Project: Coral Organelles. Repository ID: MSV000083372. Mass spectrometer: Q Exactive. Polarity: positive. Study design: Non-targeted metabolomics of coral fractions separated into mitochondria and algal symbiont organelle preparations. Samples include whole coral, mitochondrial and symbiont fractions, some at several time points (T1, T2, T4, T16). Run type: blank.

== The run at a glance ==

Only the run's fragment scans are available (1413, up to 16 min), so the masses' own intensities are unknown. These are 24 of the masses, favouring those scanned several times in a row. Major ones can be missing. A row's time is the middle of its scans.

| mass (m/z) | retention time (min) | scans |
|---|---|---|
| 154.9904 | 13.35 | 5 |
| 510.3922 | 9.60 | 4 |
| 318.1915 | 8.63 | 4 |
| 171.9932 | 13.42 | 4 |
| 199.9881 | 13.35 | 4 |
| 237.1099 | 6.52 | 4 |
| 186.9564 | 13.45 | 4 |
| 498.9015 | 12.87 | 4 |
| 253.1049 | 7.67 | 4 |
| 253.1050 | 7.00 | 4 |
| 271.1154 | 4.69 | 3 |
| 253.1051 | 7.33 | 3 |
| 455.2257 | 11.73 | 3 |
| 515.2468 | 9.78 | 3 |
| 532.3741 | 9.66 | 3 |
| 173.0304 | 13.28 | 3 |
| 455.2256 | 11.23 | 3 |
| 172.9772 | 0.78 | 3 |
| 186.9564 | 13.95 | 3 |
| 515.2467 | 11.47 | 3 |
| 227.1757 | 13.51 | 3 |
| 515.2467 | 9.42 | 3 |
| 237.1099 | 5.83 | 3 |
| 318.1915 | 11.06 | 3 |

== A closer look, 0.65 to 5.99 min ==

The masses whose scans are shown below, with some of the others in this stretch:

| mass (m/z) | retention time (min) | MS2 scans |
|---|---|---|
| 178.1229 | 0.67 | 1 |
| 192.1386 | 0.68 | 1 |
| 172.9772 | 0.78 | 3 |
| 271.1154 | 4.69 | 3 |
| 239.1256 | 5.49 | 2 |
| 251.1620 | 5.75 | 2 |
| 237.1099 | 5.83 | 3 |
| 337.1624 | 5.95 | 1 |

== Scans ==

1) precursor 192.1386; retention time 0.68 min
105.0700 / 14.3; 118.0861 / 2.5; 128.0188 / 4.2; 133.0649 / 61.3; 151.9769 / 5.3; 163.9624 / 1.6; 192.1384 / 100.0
The ion is C12H18NO+.
Fragment ions: 105.0700 = C8H9+ (C4H9NO lost); 133.0649 = C9H9O+ (C3H9N lost); 192.1384 = precursor

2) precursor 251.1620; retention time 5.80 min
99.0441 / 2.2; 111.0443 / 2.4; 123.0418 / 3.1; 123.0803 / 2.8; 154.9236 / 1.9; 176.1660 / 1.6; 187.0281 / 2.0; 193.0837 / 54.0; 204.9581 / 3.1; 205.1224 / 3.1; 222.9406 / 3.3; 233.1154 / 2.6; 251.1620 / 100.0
The ion is C13H24NaO3+.
Fragment ions: 99.0441 = C5H7O2+; 111.0443 = C6H7O2+; 251.1620 = precursor

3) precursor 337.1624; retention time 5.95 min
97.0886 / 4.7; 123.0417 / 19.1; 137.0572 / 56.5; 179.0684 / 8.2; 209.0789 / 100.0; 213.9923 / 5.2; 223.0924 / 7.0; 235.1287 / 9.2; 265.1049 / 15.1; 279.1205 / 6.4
C16H26NaO6+; most likely C16H26O6 as [M+Na]+. No structure assigned.
Fragment ions: 209.0789 = C9H14NaO4+; 265.1049 = C12H18NaO5+ (C4H8O lost); 279.1205 = C13H20NaO5+ (C3H6O lost)

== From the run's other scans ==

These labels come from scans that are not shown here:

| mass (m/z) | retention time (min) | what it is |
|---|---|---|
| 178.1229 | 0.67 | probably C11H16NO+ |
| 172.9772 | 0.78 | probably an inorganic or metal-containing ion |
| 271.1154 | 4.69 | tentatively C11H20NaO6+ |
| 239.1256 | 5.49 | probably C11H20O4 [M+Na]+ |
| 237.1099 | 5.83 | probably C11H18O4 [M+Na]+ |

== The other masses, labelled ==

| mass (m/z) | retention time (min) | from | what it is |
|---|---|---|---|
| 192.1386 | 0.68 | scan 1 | C12H18NO+ |
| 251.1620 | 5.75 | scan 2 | C13H24NaO3+ |
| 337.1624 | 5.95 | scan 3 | probably C16H26O6 [M+Na]+ |